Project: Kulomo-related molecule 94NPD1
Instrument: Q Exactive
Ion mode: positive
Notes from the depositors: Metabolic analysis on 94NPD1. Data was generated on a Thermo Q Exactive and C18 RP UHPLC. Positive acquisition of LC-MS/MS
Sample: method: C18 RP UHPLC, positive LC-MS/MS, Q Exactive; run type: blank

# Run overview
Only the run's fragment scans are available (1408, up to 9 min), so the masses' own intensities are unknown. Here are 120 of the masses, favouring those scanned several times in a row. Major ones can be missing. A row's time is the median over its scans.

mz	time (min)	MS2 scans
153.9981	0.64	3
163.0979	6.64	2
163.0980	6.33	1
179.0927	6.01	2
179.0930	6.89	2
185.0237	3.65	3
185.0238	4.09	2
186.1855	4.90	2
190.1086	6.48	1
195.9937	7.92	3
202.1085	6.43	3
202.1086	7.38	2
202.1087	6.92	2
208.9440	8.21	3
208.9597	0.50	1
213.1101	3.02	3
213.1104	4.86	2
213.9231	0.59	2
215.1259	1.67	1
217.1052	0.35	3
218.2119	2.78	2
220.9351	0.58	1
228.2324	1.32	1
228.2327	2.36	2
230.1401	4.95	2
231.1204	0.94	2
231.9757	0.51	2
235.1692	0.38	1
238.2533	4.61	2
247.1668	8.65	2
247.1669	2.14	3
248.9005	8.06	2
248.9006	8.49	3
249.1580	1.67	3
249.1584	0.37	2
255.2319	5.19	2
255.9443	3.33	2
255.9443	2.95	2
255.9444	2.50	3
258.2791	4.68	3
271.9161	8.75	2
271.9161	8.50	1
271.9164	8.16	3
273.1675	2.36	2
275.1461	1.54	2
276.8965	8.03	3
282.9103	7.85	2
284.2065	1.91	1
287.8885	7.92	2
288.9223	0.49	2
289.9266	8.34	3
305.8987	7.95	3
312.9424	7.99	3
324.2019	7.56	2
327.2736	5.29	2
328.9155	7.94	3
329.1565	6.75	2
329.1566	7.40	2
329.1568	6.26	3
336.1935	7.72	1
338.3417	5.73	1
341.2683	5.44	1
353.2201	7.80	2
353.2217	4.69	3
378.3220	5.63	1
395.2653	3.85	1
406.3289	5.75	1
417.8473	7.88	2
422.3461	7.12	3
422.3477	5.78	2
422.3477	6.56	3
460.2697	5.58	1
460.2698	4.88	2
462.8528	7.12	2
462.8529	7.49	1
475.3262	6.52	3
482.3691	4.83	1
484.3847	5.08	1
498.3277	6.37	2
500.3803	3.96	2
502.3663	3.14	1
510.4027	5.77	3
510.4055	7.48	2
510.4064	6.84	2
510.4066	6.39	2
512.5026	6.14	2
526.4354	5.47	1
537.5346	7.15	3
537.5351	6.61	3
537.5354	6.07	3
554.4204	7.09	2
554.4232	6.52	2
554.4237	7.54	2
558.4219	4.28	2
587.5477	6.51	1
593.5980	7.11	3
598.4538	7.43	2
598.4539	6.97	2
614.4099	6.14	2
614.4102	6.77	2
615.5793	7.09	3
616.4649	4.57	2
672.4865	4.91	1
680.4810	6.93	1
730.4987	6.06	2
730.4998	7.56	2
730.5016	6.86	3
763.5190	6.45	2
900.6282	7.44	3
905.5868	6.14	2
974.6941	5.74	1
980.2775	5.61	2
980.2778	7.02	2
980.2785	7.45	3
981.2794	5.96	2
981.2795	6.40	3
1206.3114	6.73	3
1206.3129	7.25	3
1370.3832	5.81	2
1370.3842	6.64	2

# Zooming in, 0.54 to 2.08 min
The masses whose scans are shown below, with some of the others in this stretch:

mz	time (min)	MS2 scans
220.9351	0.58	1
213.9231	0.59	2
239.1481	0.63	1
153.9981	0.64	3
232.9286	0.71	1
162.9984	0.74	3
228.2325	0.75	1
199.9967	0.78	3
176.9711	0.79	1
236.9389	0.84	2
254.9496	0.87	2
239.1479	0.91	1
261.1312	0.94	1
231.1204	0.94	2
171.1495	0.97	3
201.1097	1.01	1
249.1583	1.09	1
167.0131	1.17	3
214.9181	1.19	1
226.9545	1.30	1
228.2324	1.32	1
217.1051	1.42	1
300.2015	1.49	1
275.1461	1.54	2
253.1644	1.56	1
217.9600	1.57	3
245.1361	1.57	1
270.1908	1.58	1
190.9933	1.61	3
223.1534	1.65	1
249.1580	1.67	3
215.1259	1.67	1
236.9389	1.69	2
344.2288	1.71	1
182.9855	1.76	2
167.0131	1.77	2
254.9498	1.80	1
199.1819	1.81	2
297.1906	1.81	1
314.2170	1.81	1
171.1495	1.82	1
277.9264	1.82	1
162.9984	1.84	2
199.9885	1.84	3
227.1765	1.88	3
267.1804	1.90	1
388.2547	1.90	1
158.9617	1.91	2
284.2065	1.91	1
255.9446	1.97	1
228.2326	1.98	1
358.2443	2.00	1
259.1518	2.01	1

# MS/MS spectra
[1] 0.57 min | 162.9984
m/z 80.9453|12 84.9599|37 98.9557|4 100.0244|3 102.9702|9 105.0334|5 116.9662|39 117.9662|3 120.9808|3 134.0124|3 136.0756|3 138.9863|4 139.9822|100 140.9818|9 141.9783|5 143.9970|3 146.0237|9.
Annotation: Reads as inorganic or metal-containing ion. A better scan would help confirm this.

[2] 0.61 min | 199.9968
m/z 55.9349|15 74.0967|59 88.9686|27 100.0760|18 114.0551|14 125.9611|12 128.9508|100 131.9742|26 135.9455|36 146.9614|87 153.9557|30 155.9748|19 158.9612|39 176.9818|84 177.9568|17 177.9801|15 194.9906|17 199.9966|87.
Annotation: Reads as inorganic or metal-containing ion.

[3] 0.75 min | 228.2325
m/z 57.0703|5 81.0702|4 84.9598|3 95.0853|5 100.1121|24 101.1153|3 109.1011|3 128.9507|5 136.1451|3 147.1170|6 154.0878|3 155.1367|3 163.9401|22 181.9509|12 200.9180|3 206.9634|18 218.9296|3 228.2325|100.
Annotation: Ion C14H30NO+, likely [M+H]+ of C14H29NO; structure open.

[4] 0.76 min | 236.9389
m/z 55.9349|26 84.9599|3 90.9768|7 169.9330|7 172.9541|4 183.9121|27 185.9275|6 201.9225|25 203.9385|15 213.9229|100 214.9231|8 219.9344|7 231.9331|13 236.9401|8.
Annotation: Reads as inorganic or metal-containing ion.

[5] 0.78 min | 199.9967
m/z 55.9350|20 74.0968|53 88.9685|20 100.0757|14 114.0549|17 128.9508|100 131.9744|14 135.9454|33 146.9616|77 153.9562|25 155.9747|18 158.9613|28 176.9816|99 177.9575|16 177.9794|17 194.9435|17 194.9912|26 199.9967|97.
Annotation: Reads as inorganic or metal-containing ion.

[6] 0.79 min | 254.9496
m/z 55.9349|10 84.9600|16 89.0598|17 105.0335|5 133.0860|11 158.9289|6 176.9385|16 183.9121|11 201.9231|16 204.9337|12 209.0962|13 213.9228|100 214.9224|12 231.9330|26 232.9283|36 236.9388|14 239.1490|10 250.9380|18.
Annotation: Reads as inorganic or metal-containing ion.

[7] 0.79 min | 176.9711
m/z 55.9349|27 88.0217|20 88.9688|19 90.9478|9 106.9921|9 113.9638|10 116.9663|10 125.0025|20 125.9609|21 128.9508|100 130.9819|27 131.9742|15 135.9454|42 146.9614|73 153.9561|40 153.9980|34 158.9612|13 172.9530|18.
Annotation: Reads as inorganic or metal-containing ion.

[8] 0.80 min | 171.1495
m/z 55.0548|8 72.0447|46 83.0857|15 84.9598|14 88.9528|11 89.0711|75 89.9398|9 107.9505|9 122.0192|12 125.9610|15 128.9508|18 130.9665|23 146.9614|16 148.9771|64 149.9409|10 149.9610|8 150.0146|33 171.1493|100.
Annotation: Ion C9H19N2O+, likely [M+H]+ of C9H18N2O; structure open.

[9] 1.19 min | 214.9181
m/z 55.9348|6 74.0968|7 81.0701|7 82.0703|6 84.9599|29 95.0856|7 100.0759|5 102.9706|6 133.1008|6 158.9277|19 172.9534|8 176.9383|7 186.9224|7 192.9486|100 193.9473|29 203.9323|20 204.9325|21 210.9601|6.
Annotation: Reads as inorganic or metal-containing ion.

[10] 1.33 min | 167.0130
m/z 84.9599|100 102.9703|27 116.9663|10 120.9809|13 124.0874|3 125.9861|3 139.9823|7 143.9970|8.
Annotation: Reads as inorganic or metal-containing ion.

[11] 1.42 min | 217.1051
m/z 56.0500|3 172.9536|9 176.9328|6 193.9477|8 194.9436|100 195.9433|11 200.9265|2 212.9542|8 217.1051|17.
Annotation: Reads as inorganic or metal-containing ion.

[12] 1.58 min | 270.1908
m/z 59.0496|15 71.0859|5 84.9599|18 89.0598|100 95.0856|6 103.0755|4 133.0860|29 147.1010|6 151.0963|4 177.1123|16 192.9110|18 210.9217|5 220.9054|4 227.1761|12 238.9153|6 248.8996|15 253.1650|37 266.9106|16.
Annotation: Tentatively 2,5,8,11,14-Pentaoxahexadecan-16-ol, COCCOCCOCCOCCOCCO (C11H24O6, [M+NH4]+).
Chance of each structure for C11H24O6 [M+NH4]+: 2,5,8,11,14-Pentaoxahexadecan-16-ol, COCCOCCOCCOCCOCCO: 53%; OCCCOCCOCCOCCOCCO (in silico): 3%; not listed: 44%
Peaks: 253.1650 C11H25O6+ (loss of NH3); 177.1123 C8H17O4+; 151.0963 C6H15O4+; 147.1010 C7H15O3+; 133.0860 C6H13O3+; 95.0856 C7H11+; 89.0598 C4H9O2+; 71.0859 C5H11+; 59.0496 C3H7O+

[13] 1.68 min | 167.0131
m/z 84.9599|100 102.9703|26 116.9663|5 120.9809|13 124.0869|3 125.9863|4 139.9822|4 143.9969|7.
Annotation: Reads as inorganic or metal-containing ion.

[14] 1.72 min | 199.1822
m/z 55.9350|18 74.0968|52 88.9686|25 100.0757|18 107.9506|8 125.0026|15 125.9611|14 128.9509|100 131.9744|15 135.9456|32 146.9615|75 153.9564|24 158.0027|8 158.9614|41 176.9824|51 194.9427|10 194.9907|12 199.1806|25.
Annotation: Ion C11H23N2O+, likely [M+H]+ of C11H22N2O; structure open. Some main peaks are unassigned, so the spectrum may be mixed.

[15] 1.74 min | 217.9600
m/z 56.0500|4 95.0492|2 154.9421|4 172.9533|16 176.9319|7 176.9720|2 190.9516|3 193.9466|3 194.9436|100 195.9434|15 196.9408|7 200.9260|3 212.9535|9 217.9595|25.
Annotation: Reads as inorganic or metal-containing ion.

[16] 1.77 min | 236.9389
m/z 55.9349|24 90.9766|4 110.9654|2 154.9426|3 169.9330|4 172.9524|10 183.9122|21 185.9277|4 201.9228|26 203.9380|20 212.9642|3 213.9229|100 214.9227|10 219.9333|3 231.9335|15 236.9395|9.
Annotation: Reads as inorganic or metal-containing ion.

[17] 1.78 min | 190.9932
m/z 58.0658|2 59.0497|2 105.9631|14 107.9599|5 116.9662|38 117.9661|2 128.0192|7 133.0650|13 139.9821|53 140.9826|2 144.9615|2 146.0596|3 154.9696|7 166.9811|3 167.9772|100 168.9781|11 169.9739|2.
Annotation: Reads as inorganic or metal-containing ion.

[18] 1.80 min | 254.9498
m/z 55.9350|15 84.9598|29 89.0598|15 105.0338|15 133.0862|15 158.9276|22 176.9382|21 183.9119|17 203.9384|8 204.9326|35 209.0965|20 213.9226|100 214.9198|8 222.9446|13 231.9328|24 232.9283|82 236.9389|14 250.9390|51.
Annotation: Reads as inorganic or metal-containing ion.

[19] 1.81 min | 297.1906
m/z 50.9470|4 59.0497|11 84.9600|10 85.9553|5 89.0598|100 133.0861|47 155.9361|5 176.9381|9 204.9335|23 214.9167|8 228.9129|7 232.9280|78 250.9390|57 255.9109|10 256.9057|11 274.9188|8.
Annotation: Ion C13H29O7+, likely [M+H]+ of C13H28O7; structure open. Some main peaks are unassigned, so the spectrum may be mixed.

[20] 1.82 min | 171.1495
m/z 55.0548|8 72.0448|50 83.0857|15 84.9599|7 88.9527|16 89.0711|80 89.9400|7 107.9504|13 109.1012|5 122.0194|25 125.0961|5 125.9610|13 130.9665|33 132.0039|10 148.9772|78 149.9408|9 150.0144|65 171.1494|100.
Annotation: Best ion formula, uncertain: C9H19N2O+. A better scan would help confirm this.

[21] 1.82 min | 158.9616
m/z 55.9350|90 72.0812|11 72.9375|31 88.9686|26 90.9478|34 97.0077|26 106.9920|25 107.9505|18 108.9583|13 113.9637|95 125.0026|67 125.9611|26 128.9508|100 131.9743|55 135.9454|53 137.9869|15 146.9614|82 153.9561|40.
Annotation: Reads as salt cluster ion.

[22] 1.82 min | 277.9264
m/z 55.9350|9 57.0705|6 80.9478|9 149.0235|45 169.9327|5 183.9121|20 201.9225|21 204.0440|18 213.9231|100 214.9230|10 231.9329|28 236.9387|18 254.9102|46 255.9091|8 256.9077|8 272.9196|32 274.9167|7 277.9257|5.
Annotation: Reads as inorganic or metal-containing ion.

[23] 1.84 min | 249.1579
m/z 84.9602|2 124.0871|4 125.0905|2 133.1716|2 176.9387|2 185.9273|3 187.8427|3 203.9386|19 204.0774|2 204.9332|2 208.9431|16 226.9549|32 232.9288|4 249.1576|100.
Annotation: Reads as inorganic or metal-containing ion.

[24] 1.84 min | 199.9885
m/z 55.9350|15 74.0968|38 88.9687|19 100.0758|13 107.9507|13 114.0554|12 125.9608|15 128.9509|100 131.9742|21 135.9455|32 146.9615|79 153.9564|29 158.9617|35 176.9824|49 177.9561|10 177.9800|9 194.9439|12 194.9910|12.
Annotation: Reads as inorganic or metal-containing ion.

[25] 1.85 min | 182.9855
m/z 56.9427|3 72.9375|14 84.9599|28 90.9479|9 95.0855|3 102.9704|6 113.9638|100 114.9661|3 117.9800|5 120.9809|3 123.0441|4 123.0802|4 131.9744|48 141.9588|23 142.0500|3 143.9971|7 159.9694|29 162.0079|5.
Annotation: Reads as inorganic or metal-containing ion.

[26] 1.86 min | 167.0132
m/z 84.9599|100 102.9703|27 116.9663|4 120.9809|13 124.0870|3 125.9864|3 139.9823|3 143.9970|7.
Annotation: Reads as inorganic or metal-containing ion.

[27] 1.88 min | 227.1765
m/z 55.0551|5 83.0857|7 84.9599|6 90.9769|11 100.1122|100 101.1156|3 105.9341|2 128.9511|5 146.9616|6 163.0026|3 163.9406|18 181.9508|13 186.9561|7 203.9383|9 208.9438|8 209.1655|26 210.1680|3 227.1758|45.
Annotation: Best ion formula, uncertain: C12H23N2O2+.
Chance of each structure for C12H22N2O2 [M+H]+: 1,8-diazacyclotetradecane-2,7-dione, O=C1CCCCC(=O)NCCCCCCN1: 35%; 3-(2-methylbutyl)-6-propan-2-ylpiperazine-2,5-dione, CCC(C)CC1NC(=O)C(C(C)C)NC1=O: 4%; not listed: 61%
Peaks: 227.1758 C12H23N2O2+ (precursor); 209.1655 C12H21N2O+ (loss of H2O); 100.1122 C6H14N+; 83.0857 C6H11+; 55.0551 C4H7+

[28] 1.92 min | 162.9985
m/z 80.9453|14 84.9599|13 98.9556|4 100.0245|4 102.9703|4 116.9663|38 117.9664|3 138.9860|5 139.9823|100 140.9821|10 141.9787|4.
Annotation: Reads as inorganic or metal-containing ion.

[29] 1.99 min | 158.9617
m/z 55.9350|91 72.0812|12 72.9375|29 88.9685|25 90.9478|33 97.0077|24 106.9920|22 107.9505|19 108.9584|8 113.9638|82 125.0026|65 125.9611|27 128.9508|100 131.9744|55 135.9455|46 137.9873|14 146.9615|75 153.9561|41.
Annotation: Reads as salt cluster ion.

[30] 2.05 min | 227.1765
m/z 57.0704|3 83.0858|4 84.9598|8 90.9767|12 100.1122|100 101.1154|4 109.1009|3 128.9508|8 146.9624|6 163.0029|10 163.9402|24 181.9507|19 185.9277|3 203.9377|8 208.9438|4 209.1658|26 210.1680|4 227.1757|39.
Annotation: Best ion formula, uncertain: C12H23N2O2+.
Chance of each structure for C12H22N2O2 [M+H]+: 1,8-diazacyclotetradecane-2,7-dione, O=C1CCCCC(=O)NCCCCCCN1: 35%; 3-(2-methylbutyl)-6-propan-2-ylpiperazine-2,5-dione, CCC(C)CC1NC(=O)C(C(C)C)NC1=O: 4%; not listed: 61%
Peaks: 227.1757 C12H23N2O2+ (precursor); 209.1658 C12H21N2O+ (loss of H2O); 100.1122 C6H14N+; 83.0858 C6H11+

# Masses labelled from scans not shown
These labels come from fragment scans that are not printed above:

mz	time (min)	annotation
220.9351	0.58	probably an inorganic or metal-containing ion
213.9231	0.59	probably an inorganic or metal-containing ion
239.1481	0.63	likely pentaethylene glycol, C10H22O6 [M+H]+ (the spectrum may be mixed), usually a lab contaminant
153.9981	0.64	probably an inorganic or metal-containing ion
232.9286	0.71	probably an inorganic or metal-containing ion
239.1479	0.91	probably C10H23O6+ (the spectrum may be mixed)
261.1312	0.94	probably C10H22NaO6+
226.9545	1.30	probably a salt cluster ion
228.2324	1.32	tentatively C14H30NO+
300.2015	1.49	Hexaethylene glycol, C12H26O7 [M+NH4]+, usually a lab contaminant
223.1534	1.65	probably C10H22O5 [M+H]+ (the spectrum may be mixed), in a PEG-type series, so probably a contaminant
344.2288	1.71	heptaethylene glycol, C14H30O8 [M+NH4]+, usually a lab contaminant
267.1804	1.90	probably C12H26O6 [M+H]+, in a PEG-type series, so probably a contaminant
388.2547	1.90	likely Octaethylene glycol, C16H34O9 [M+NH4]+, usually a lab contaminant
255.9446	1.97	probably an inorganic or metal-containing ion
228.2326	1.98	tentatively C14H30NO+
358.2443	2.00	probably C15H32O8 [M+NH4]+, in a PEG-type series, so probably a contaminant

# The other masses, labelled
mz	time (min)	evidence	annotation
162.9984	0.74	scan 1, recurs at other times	probably an inorganic or metal-containing ion (perhaps background, or a peak's tail)
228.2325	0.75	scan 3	probably C14H29NO [M+H]+
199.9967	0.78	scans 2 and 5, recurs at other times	probably an inorganic or metal-containing ion (perhaps background, or a peak's tail)
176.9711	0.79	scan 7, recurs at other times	probably an inorganic or metal-containing ion (perhaps background, or a peak's tail)
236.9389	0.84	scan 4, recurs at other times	probably an inorganic or metal-containing ion (perhaps background, or a peak's tail)
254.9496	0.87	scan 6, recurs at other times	probably an inorganic or metal-containing ion (perhaps background, or a peak's tail)
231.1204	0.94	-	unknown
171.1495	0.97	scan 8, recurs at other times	probably C9H18N2O [M+H]+ (perhaps background, or a peak's tail)
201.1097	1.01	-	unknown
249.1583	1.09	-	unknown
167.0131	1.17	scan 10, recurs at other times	probably an inorganic or metal-containing ion (perhaps background, or a peak's tail)
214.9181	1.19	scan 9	probably an inorganic or metal-containing ion
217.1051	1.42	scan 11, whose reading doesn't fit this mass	unknown
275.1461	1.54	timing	probably [M+Na]+ of the molecule that gives 270.1908 (tentatively 2,5,8,11,14-Pentaoxahexadecan-16-ol), usually a lab contaminant
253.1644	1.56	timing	probably [M+H]+ of the molecule that gives 270.1908 (tentatively 2,5,8,11,14-Pentaoxahexadecan-16-ol), usually a lab contaminant
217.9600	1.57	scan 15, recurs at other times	probably an inorganic or metal-containing ion (perhaps background, or a peak's tail)
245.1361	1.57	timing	probably [M+Na]+ of the molecule that gives 223.1534 (C10H22O5), in a PEG-type series, so probably a contaminant
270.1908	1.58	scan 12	tentatively 2,5,8,11,14-Pentaoxahexadecan-16-ol, C11H24O6 [M+NH4]+, usually a lab contaminant
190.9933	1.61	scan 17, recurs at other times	probably an inorganic or metal-containing ion (perhaps background, or a peak's tail)
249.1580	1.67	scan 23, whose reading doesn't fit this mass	unknown
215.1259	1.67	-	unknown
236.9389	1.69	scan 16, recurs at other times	probably an inorganic or metal-containing ion (perhaps background, or a peak's tail)
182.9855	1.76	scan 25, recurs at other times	probably an inorganic or metal-containing ion (perhaps background, or a peak's tail)
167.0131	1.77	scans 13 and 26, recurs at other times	probably an inorganic or metal-containing ion (perhaps background, or a peak's tail)
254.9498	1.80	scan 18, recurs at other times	probably an inorganic or metal-containing ion (perhaps background, or a peak's tail)
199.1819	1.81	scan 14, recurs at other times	probably C11H22N2O [M+H]+ (the spectrum may be mixed) (perhaps background, or a peak's tail)
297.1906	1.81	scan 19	probably C13H28O7 [M+H]+ (the spectrum may be mixed)
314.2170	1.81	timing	probably [M+NH4]+ of the molecule that gives 297.1906 (C13H28O7)
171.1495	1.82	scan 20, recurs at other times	tentatively C9H19N2O+ (perhaps background, or a peak's tail)
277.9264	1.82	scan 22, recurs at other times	probably an inorganic or metal-containing ion (perhaps background, or a peak's tail)
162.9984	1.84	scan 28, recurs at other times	probably an inorganic or metal-containing ion (perhaps background, or a peak's tail)
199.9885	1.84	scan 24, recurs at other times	probably an inorganic or metal-containing ion (perhaps background, or a peak's tail)
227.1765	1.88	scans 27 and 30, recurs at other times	tentatively C12H23N2O2+ (perhaps background, or a peak's tail)
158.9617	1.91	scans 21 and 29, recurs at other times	probably a salt cluster ion (perhaps background, or a peak's tail)
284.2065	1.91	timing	probably [M+NH4]+ of the molecule that gives 267.1804 (C12H26O6), in a PEG-type series, so probably a contaminant
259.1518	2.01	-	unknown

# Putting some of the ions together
- At 1.58 min, 3 masses probably come from one molecule, tentatively 2,5,8,11,14-Pentaoxahexadecan-16-ol (C11H24O6), usually a lab contaminant: 270.1908 [M+NH4]+, 253.1644 [M+H]+ and 275.1461 [M+Na]+.
- At 1.65 min, 2 masses probably come from one molecule, C10H22O5, in a PEG-type series, so probably a contaminant: 223.1534 [M+H]+ and 245.1361 [M+Na]+.
- At 1.81 min, 2 masses probably come from one molecule, C13H28O7: 297.1906 [M+H]+ and 314.2170 [M+NH4]+.
- At 1.90 min, 2 masses probably come from one molecule, C12H26O6, in a PEG-type series, so probably a contaminant: 267.1804 [M+H]+ and 284.2065 [M+NH4]+.